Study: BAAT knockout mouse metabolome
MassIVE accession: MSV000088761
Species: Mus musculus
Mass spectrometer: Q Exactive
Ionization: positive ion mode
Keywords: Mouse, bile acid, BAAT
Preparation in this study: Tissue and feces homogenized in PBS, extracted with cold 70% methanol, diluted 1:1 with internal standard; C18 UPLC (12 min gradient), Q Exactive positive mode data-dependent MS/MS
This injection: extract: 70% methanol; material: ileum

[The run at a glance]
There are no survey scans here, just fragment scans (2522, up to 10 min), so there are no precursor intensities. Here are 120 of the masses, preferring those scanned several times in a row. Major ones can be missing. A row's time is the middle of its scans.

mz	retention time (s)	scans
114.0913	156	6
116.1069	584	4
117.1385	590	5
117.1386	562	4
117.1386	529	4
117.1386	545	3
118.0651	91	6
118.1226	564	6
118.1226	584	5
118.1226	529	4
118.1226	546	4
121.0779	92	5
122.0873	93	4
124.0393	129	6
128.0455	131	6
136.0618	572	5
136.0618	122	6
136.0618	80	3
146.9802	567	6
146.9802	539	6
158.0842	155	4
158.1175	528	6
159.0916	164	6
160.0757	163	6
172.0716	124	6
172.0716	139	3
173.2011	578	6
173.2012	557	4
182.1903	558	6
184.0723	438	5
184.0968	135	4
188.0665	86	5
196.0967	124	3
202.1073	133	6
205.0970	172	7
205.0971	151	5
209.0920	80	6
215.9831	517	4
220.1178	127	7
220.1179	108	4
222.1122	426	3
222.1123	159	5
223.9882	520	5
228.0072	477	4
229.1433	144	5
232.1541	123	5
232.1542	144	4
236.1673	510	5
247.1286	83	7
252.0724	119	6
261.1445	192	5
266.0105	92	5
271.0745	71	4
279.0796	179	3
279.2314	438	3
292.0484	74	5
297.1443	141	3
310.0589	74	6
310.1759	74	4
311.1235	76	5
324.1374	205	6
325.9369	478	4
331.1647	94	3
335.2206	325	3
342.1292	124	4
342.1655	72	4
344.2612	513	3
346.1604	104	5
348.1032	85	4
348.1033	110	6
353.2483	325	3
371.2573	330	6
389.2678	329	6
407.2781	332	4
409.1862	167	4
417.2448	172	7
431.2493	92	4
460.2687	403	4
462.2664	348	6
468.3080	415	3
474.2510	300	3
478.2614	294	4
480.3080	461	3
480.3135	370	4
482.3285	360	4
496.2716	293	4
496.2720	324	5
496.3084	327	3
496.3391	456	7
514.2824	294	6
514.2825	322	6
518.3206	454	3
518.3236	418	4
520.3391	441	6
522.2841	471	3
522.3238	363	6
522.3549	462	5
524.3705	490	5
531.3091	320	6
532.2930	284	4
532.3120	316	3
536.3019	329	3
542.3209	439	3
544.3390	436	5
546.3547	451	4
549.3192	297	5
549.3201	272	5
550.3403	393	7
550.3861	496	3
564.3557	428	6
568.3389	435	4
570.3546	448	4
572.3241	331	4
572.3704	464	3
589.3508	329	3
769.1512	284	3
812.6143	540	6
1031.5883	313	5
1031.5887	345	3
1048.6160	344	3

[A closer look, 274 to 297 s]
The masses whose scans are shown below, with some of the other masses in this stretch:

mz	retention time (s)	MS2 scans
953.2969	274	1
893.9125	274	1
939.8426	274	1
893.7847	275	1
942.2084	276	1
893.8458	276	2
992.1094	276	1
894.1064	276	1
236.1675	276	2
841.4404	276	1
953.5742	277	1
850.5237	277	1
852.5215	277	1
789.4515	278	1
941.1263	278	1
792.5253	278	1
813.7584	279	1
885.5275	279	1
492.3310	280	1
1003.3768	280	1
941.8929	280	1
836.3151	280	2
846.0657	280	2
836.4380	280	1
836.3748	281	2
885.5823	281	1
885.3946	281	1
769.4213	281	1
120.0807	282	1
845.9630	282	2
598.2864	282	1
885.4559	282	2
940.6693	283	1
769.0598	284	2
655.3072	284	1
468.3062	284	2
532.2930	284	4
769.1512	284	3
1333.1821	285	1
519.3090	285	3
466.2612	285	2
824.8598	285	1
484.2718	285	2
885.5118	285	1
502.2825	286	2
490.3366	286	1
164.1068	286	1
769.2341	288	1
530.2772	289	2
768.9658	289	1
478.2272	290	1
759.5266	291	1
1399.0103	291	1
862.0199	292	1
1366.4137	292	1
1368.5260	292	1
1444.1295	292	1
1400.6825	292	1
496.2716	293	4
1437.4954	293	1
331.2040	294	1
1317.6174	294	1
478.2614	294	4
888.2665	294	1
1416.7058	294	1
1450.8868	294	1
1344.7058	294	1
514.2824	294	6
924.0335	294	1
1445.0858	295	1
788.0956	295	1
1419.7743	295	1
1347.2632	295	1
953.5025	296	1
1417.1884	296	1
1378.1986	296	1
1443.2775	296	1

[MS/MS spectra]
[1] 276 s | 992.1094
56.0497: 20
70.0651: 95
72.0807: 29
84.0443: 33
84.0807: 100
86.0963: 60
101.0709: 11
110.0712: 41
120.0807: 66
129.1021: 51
Fragments with one fitting formula: 129.1021 C6H13N2O+, 120.0807 C8H10N+, 86.0963 C5H12N+, 84.0807 C5H10N+, 70.0651 C4H8N+. Commonly read as 120.0807 (phenylalanine immonium), 86.0963 (leucine or isoleucine immonium), 84.0807 (lysine or pipecolate immonium), though other structures fit. No confident formula. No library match.

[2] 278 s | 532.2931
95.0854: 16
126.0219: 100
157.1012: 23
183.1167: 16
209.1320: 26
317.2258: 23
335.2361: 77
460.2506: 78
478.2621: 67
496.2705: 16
C26H46NO8S+; most likely C26H45NO8S as [M+H]+. No structure assigned. Likely class: Steroids and steroid derivatives.
Chance of each structure for C26H45NO8S [M+H]+: CC(CCC(=O)NCCS(=O)(=O)O)C1CCC2C3C(O)CC4C(O)C(O)CCC4(C)C3CC(O)C12C 9%; CC(CCC(=O)NCCS(=O)(=O)O)C1CCC2(O)C3C(O)CC4CC(O)CC(O)C4(C)C3CCC12C 5%; CC(CC(O)C(=O)NCCS(=O)(=O)O)C1CC(O)C2C3C(O)CC4CC(O)CCC4(C)C3CCC12C 5%; CC(CCC(=O)NCCS(=O)(=O)O)C1CCC2C3C(O)C(O)C4CC(O)CCC4(C)C3CC(O)C12C (in silico) 3%; not listed 78%

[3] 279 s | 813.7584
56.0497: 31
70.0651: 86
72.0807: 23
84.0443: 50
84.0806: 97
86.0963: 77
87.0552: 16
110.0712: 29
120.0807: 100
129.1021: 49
Fragments with one fitting formula: 120.0807 C8H10N+, 86.0963 C5H12N+, 84.0806 C5H10N+, 84.0443 C4H6NO+, 70.0651 C4H8N+. Commonly read as 120.0807 (phenylalanine immonium), 86.0963 (leucine or isoleucine immonium), 84.0806 (lysine or pipecolate immonium), though other structures fit. No confident formula. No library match.

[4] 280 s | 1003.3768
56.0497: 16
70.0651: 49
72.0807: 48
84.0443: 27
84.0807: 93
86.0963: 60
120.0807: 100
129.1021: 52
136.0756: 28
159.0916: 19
Fragments with one fitting formula: 129.1021 C6H13N2O+, 120.0807 C8H10N+, 86.0963 C5H12N+, 84.0807 C5H10N+, 70.0651 C4H8N+. Commonly read as 120.0807 (phenylalanine immonium), 86.0963 (leucine or isoleucine immonium), 84.0807 (lysine or pipecolate immonium), though other structures fit. No confident formula. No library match.

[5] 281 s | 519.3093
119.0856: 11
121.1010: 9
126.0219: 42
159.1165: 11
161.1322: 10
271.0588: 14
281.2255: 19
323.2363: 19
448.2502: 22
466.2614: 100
C25H47N2O7S+; most likely C25H43NO7S as [M+NH4]+. No structure assigned. Likely class: Steroids and steroid derivatives.
Chance of each structure for C25H43NO7S [M+NH4]+: CC(CC(=O)NCCS(=O)(=O)O)C1CCC2C3C(O)CC4CC(O)CCC4(C)C3CC(O)C12C 16%; CC(CC(=O)NCCS(=O)(=O)O)C1CCC2C3C(O)C(O)C4CC(O)CCC4(C)C3CCC12C (in silico) 12%; CC12CCC(O)CC1CC(O)C1C2CC(O)C2(C)C(CCCC(=O)NCCS(=O)(=O)O)CCC12 4%; not listed 68%

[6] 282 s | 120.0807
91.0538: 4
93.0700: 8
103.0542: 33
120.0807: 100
Composition C8H10N+; not identified further. May be an in-source fragment.

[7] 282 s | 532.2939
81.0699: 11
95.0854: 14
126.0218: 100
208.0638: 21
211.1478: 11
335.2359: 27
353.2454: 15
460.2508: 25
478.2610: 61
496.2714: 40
C26H46NO8S+; most likely C26H45NO8S as [M+H]+. No structure assigned. Likely class: Steroids and steroid derivatives.
Chance of each structure for C26H45NO8S [M+H]+: CC(CCC(=O)NCCS(=O)(=O)O)C1CCC2C3C(O)CC4C(O)C(O)CCC4(C)C3CC(O)C12C 9%; CC(CCC(=O)NCCS(=O)(=O)O)C1CCC2(O)C3C(O)CC4CC(O)CC(O)C4(C)C3CCC12C 5%; CC(CC(O)C(=O)NCCS(=O)(=O)O)C1CC(O)C2C3C(O)CC4CC(O)CCC4(C)C3CCC12C 5%; CC(CCC(=O)NCCS(=O)(=O)O)C1CCC2C3C(O)C(O)C4CC(O)CCC4(C)C3CC(O)C12C (in silico) 3%; not listed 78%

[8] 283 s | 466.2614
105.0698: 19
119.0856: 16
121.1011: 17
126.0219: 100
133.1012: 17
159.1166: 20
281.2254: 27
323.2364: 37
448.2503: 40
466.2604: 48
Comes out with scan 5, and the two masses fit one molecule, C25H43NO7S, as [M+NH4]+ there and [M+H-2H2O]+ here. So this ion is probably C25H40NO5S+.

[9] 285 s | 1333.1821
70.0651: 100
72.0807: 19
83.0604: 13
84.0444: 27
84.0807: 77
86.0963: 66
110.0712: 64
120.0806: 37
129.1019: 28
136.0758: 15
Fragments with one fitting formula: 120.0806 C8H10N+, 110.0712 C5H8N3+, 86.0963 C5H12N+, 84.0807 C5H10N+, 70.0651 C4H8N+. Commonly read as 120.0806 (phenylalanine immonium), 110.0712 (histidine immonium), 86.0963 (leucine or isoleucine immonium), though other structures fit. No confident formula. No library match.

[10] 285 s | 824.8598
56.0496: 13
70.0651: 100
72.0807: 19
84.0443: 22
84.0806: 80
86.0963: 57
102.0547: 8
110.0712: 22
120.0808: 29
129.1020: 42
Fragments with one fitting formula: 129.1020 C6H13N2O+, 120.0808 C8H10N+, 86.0963 C5H12N+, 84.0806 C5H10N+, 70.0651 C4H8N+. Commonly read as 120.0808 (phenylalanine immonium), 86.0963 (leucine or isoleucine immonium), 84.0806 (lysine or pipecolate immonium), though other structures fit. No confident formula. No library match.

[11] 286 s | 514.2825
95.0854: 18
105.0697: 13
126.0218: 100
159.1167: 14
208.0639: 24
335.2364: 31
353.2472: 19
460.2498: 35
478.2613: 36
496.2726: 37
Composition C26H44NO7S+; not identified further.

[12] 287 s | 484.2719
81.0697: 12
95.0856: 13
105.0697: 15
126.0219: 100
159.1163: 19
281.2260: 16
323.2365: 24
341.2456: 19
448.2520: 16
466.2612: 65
Comes out with scan 5, and together they fit one molecule, C25H43NO7S, as [M+NH4]+ there and [M+H-H2O]+ here. The ion is then C25H42NO6S+.

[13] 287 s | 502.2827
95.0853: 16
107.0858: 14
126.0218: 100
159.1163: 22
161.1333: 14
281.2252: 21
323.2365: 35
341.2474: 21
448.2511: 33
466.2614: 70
Comes out with scan 5, and together they fit one molecule, C25H43NO7S, as [M+NH4]+ there and [M+H]+ here. The ion is then C25H44NO7S+.

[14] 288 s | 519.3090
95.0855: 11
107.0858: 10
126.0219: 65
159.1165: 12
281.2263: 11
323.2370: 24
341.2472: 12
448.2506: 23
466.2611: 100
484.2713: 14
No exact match. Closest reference: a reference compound, CC(CCC(=O)O)C1CCC2C3C(O)CC4CC(NCCS(=O)(=O)O)CCC4(C)C3CCC12C ([M+NH4]+ 517.3306), shifted by +1.9793 (+O -CH2). So [M+NH4]+ of C25H43NO7S. Treat the relationship as a lead only.

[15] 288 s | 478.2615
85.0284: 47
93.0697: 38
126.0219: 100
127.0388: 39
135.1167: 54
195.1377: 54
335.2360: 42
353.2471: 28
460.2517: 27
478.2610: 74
Ion formula probably C26H40NO5S+.

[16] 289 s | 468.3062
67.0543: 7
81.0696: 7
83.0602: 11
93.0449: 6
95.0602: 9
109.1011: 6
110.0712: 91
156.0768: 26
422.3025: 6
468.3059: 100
C24H42N3O6+; most likely C24H41N3O6 as [M+H]+. No structure assigned.

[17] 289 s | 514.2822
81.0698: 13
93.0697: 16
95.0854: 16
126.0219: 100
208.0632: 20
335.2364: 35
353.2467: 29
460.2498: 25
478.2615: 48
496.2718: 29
C26H44NO7S+; most likely C26H43NO7S as [M+H]+. No structure assigned. Likely class: Steroids and steroid derivatives.
Chance of each structure for C26H43NO7S [M+H]+: 7-oxo-taurodeoxycholate, CC(CCC(=O)NCCS(=O)(=O)O)C1CCC2C3C(=O)CC4CC(O)CCC4(C)C3CC(O)C12C 7%; CC(CCC(=O)NCCS(=O)(=O)O)C1CCC2C3C(=O)C(O)C4CC(O)CCC4(C)C3CCC12C (in silico) 6%; not listed 87%

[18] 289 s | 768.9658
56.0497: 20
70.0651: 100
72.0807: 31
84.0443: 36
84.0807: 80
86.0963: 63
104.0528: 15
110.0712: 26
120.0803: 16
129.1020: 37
Fragments with one fitting formula: 129.1020 C6H13N2O+, 86.0963 C5H12N+, 84.0807 C5H10N+, 84.0443 C4H6NO+, 70.0651 C4H8N+. Commonly read as 86.0963 (leucine or isoleucine immonium), 84.0807 (lysine or pipecolate immonium), 84.0443 (glutamate or glutamine fragment), though other structures fit. No confident formula. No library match.

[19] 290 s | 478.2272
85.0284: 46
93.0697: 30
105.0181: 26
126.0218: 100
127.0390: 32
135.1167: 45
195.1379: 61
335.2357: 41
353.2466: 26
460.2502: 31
Fragments with one fitting formula: 135.1167 C10H15+, 127.0390 C6H7O3+, 105.0181 C3H5O4+, 93.0697 C7H9+, 85.0284 C4H5O2+. No confident formula. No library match.

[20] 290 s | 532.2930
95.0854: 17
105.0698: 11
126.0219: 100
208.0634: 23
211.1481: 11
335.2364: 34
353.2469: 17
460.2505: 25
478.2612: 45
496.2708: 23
C26H46NO8S+; most likely C26H45NO8S as [M+H]+. No structure assigned. Likely class: Steroids and steroid derivatives.
Chance of each structure for C26H45NO8S [M+H]+: CC(CCC(=O)NCCS(=O)(=O)O)C1CCC2C3C(O)CC4C(O)C(O)CCC4(C)C3CC(O)C12C 9%; CC(CCC(=O)NCCS(=O)(=O)O)C1CCC2(O)C3C(O)CC4CC(O)CC(O)C4(C)C3CCC12C 5%; CC(CC(O)C(=O)NCCS(=O)(=O)O)C1CC(O)C2C3C(O)CC4CC(O)CCC4(C)C3CCC12C 5%; CC(CCC(=O)NCCS(=O)(=O)O)C1CCC2C3C(O)C(O)C4CC(O)CCC4(C)C3CC(O)C12C (in silico) 3%; not listed 78%

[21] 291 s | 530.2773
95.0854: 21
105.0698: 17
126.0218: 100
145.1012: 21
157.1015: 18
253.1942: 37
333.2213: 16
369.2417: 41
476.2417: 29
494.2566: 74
C26H44NO8S+; most likely C26H43NO8S as [M+H]+. No structure assigned.
Chance of each structure for C26H43NO8S [M+H]+: CC(C=CC(=O)NCCS(=O)(=O)O)C1CCC2C3C(O)C(O)C4CC(O)CCC4(C)C3CC(O)C12C 10%; not listed 90%

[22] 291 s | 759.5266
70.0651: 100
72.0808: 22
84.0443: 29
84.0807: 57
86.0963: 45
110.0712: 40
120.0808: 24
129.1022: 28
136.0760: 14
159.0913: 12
Fragments with one fitting formula: 110.0712 C5H8N3+, 86.0963 C5H12N+, 84.0807 C5H10N+, 84.0443 C4H6NO+, 70.0651 C4H8N+. Commonly read as 110.0712 (histidine immonium), 84.0807 (lysine or pipecolate immonium), 84.0443 (glutamate or glutamine fragment), though other structures fit. No confident formula. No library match.

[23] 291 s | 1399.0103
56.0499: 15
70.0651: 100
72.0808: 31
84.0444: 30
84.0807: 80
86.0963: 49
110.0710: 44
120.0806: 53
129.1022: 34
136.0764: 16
Fragments with one fitting formula: 120.0806 C8H10N+, 110.0710 C5H8N3+, 86.0963 C5H12N+, 84.0807 C5H10N+, 70.0651 C4H8N+. Commonly read as 120.0806 (phenylalanine immonium), 110.0710 (histidine immonium), 86.0963 (leucine or isoleucine immonium), though other structures fit. No confident formula. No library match.

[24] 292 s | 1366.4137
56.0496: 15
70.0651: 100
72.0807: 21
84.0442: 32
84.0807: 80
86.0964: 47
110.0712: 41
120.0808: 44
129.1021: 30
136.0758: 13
Fragments with one fitting formula: 120.0808 C8H10N+, 110.0712 C5H8N3+, 86.0964 C5H12N+, 84.0807 C5H10N+, 70.0651 C4H8N+. Commonly read as 120.0808 (phenylalanine immonium), 110.0712 (histidine immonium), 86.0964 (leucine or isoleucine immonium), though other structures fit. No confident formula. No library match.

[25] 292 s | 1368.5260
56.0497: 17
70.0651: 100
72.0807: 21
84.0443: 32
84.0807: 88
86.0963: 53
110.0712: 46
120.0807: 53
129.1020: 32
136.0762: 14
Fragments with one fitting formula: 120.0807 C8H10N+, 110.0712 C5H8N3+, 86.0963 C5H12N+, 84.0807 C5H10N+, 70.0651 C4H8N+. Commonly read as 120.0807 (phenylalanine immonium), 110.0712 (histidine immonium), 86.0963 (leucine or isoleucine immonium), though other structures fit. No confident formula. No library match.

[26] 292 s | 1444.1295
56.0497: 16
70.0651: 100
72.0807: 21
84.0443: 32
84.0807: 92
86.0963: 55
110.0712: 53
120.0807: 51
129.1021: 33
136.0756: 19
Fragments with one fitting formula: 120.0807 C8H10N+, 110.0712 C5H8N3+, 86.0963 C5H12N+, 84.0807 C5H10N+, 70.0651 C4H8N+. Commonly read as 120.0807 (phenylalanine immonium), 110.0712 (histidine immonium), 86.0963 (leucine or isoleucine immonium), though other structures fit. No confident formula. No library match.

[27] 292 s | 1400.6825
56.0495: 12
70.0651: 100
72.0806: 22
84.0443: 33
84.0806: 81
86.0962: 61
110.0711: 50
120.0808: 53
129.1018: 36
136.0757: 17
Fragments with one fitting formula: 120.0808 C8H10N+, 110.0711 C5H8N3+, 86.0962 C5H12N+, 84.0806 C5H10N+, 70.0651 C4H8N+. Commonly read as 120.0808 (phenylalanine immonium), 110.0711 (histidine immonium), 86.0962 (leucine or isoleucine immonium), though other structures fit. No confident formula. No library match.

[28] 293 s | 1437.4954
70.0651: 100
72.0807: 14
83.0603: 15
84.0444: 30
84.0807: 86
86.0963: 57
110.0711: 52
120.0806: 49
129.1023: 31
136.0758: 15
Fragments with one fitting formula: 120.0806 C8H10N+, 110.0711 C5H8N3+, 86.0963 C5H12N+, 84.0807 C5H10N+, 70.0651 C4H8N+. Commonly read as 120.0806 (phenylalanine immonium), 110.0711 (histidine immonium), 86.0963 (leucine or isoleucine immonium), though other structures fit. No confident formula. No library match.

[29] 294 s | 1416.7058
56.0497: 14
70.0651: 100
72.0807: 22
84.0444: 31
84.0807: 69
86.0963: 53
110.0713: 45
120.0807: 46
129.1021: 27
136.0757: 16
Fragments with one fitting formula: 120.0807 C8H10N+, 110.0713 C5H8N3+, 86.0963 C5H12N+, 84.0807 C5H10N+, 70.0651 C4H8N+. Commonly read as 120.0807 (phenylalanine immonium), 110.0713 (histidine immonium), 86.0963 (leucine or isoleucine immonium), though other structures fit. No confident formula. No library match.

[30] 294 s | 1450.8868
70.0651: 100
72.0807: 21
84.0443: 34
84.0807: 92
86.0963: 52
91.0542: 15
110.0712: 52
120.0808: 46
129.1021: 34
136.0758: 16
Fragments with one fitting formula: 120.0808 C8H10N+, 110.0712 C5H8N3+, 86.0963 C5H12N+, 84.0807 C5H10N+, 70.0651 C4H8N+. Commonly read as 120.0808 (phenylalanine immonium), 110.0712 (histidine immonium), 86.0963 (leucine or isoleucine immonium), though other structures fit. No confident formula. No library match.

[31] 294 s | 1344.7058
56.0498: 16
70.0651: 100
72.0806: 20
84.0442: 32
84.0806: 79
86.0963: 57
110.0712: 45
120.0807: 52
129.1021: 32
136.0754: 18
Fragments with one fitting formula: 120.0807 C8H10N+, 110.0712 C5H8N3+, 86.0963 C5H12N+, 84.0806 C5H10N+, 70.0651 C4H8N+. Commonly read as 120.0807 (phenylalanine immonium), 110.0712 (histidine immonium), 86.0963 (leucine or isoleucine immonium), though other structures fit. No confident formula. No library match.

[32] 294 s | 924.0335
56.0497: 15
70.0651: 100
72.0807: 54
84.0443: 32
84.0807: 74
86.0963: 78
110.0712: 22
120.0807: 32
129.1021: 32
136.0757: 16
Fragments with one fitting formula: 129.1021 C6H13N2O+, 86.0963 C5H12N+, 84.0807 C5H10N+, 72.0807 C4H10N+, 70.0651 C4H8N+. Commonly read as 86.0963 (leucine or isoleucine immonium), 84.0807 (lysine or pipecolate immonium), 70.0651 (proline immonium), though other structures fit. No confident formula. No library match.

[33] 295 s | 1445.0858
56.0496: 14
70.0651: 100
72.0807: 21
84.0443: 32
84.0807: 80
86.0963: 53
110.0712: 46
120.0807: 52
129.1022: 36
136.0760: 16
Fragments with one fitting formula: 120.0807 C8H10N+, 110.0712 C5H8N3+, 86.0963 C5H12N+, 84.0807 C5H10N+, 70.0651 C4H8N+. Commonly read as 120.0807 (phenylalanine immonium), 110.0712 (histidine immonium), 86.0963 (leucine or isoleucine immonium), though other structures fit. No confident formula. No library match.

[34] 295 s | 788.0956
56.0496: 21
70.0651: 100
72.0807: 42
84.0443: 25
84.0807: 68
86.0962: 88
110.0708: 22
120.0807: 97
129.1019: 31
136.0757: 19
Fragments with one fitting formula: 120.0807 C8H10N+, 86.0962 C5H12N+, 84.0807 C5H10N+, 72.0807 C4H10N+, 70.0651 C4H8N+. Commonly read as 120.0807 (phenylalanine immonium), 84.0807 (lysine or pipecolate immonium), 70.0651 (proline immonium), though other structures fit. No confident formula. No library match.

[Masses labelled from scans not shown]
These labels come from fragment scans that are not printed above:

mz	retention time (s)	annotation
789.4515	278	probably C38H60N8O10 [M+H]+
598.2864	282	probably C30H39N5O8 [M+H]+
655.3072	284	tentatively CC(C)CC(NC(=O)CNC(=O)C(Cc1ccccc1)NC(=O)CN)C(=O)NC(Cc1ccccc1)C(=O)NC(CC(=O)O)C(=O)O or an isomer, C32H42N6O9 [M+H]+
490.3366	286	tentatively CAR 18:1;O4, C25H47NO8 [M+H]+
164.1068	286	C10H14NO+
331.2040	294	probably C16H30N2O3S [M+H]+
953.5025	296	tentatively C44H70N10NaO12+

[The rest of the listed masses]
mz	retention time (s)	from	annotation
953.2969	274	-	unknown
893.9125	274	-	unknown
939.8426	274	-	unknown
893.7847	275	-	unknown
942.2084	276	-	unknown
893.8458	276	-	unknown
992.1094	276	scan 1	unknown
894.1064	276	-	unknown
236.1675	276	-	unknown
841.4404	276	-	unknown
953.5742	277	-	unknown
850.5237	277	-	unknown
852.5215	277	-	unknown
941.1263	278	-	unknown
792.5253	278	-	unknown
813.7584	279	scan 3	unknown
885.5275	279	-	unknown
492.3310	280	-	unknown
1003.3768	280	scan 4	unknown
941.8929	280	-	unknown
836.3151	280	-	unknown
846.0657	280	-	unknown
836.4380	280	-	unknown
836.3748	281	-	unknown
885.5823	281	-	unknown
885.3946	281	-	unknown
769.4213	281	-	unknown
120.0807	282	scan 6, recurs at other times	C8H10N+ (perhaps background, or a peak's tail)
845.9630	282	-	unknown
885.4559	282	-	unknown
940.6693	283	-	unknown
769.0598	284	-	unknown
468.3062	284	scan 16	probably C24H41N3O6 [M+H]+
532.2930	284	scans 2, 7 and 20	probably C26H45NO8S [M+H]+
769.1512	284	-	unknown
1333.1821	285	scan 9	unknown
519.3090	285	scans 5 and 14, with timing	probably [M+NH4]+ of the molecule that gives 502.2825 (C25H43NO7S)
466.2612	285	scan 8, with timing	probably [M+H-2H2O]+ of the molecule that gives 502.2825 (C25H43NO7S)
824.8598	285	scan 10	unknown
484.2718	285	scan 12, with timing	probably [M+H-H2O]+ of the molecule that gives 502.2825 (C25H43NO7S)
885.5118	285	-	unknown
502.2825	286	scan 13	probably C25H43NO7S [M+H]+
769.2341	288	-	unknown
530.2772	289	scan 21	probably C26H43NO8S [M+H]+
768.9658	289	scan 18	unknown
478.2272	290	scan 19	unknown
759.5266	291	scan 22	unknown
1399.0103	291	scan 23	unknown
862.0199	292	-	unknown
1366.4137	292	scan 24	unknown
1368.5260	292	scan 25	unknown
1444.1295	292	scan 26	unknown
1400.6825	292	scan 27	unknown
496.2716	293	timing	probably [M+H-H2O]+ of the molecule that gives 514.2824 (C26H43NO7S)
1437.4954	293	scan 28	unknown
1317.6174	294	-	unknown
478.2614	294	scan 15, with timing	probably [M+H-2H2O]+ of the molecule that gives 514.2824 (C26H43NO7S)
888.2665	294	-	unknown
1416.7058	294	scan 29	unknown
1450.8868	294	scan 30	unknown
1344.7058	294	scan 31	unknown
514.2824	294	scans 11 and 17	probably C26H43NO7S [M+H]+
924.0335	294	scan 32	unknown
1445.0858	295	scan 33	unknown
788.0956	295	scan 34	unknown
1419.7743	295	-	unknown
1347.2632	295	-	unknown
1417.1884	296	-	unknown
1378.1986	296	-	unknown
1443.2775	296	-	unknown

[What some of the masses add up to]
- At 286 s, 4 masses probably come from one molecule, C25H43NO7S: 502.2825 [M+H]+, 519.3090 [M+NH4]+, 484.2718 [M+H-H2O]+ and 466.2612 [M+H-2H2O]+.
- At 294 s, 3 masses probably come from one molecule, C26H43NO7S: 514.2824 [M+H]+, 496.2716 [M+H-H2O]+ and 478.2614 [M+H-2H2O]+.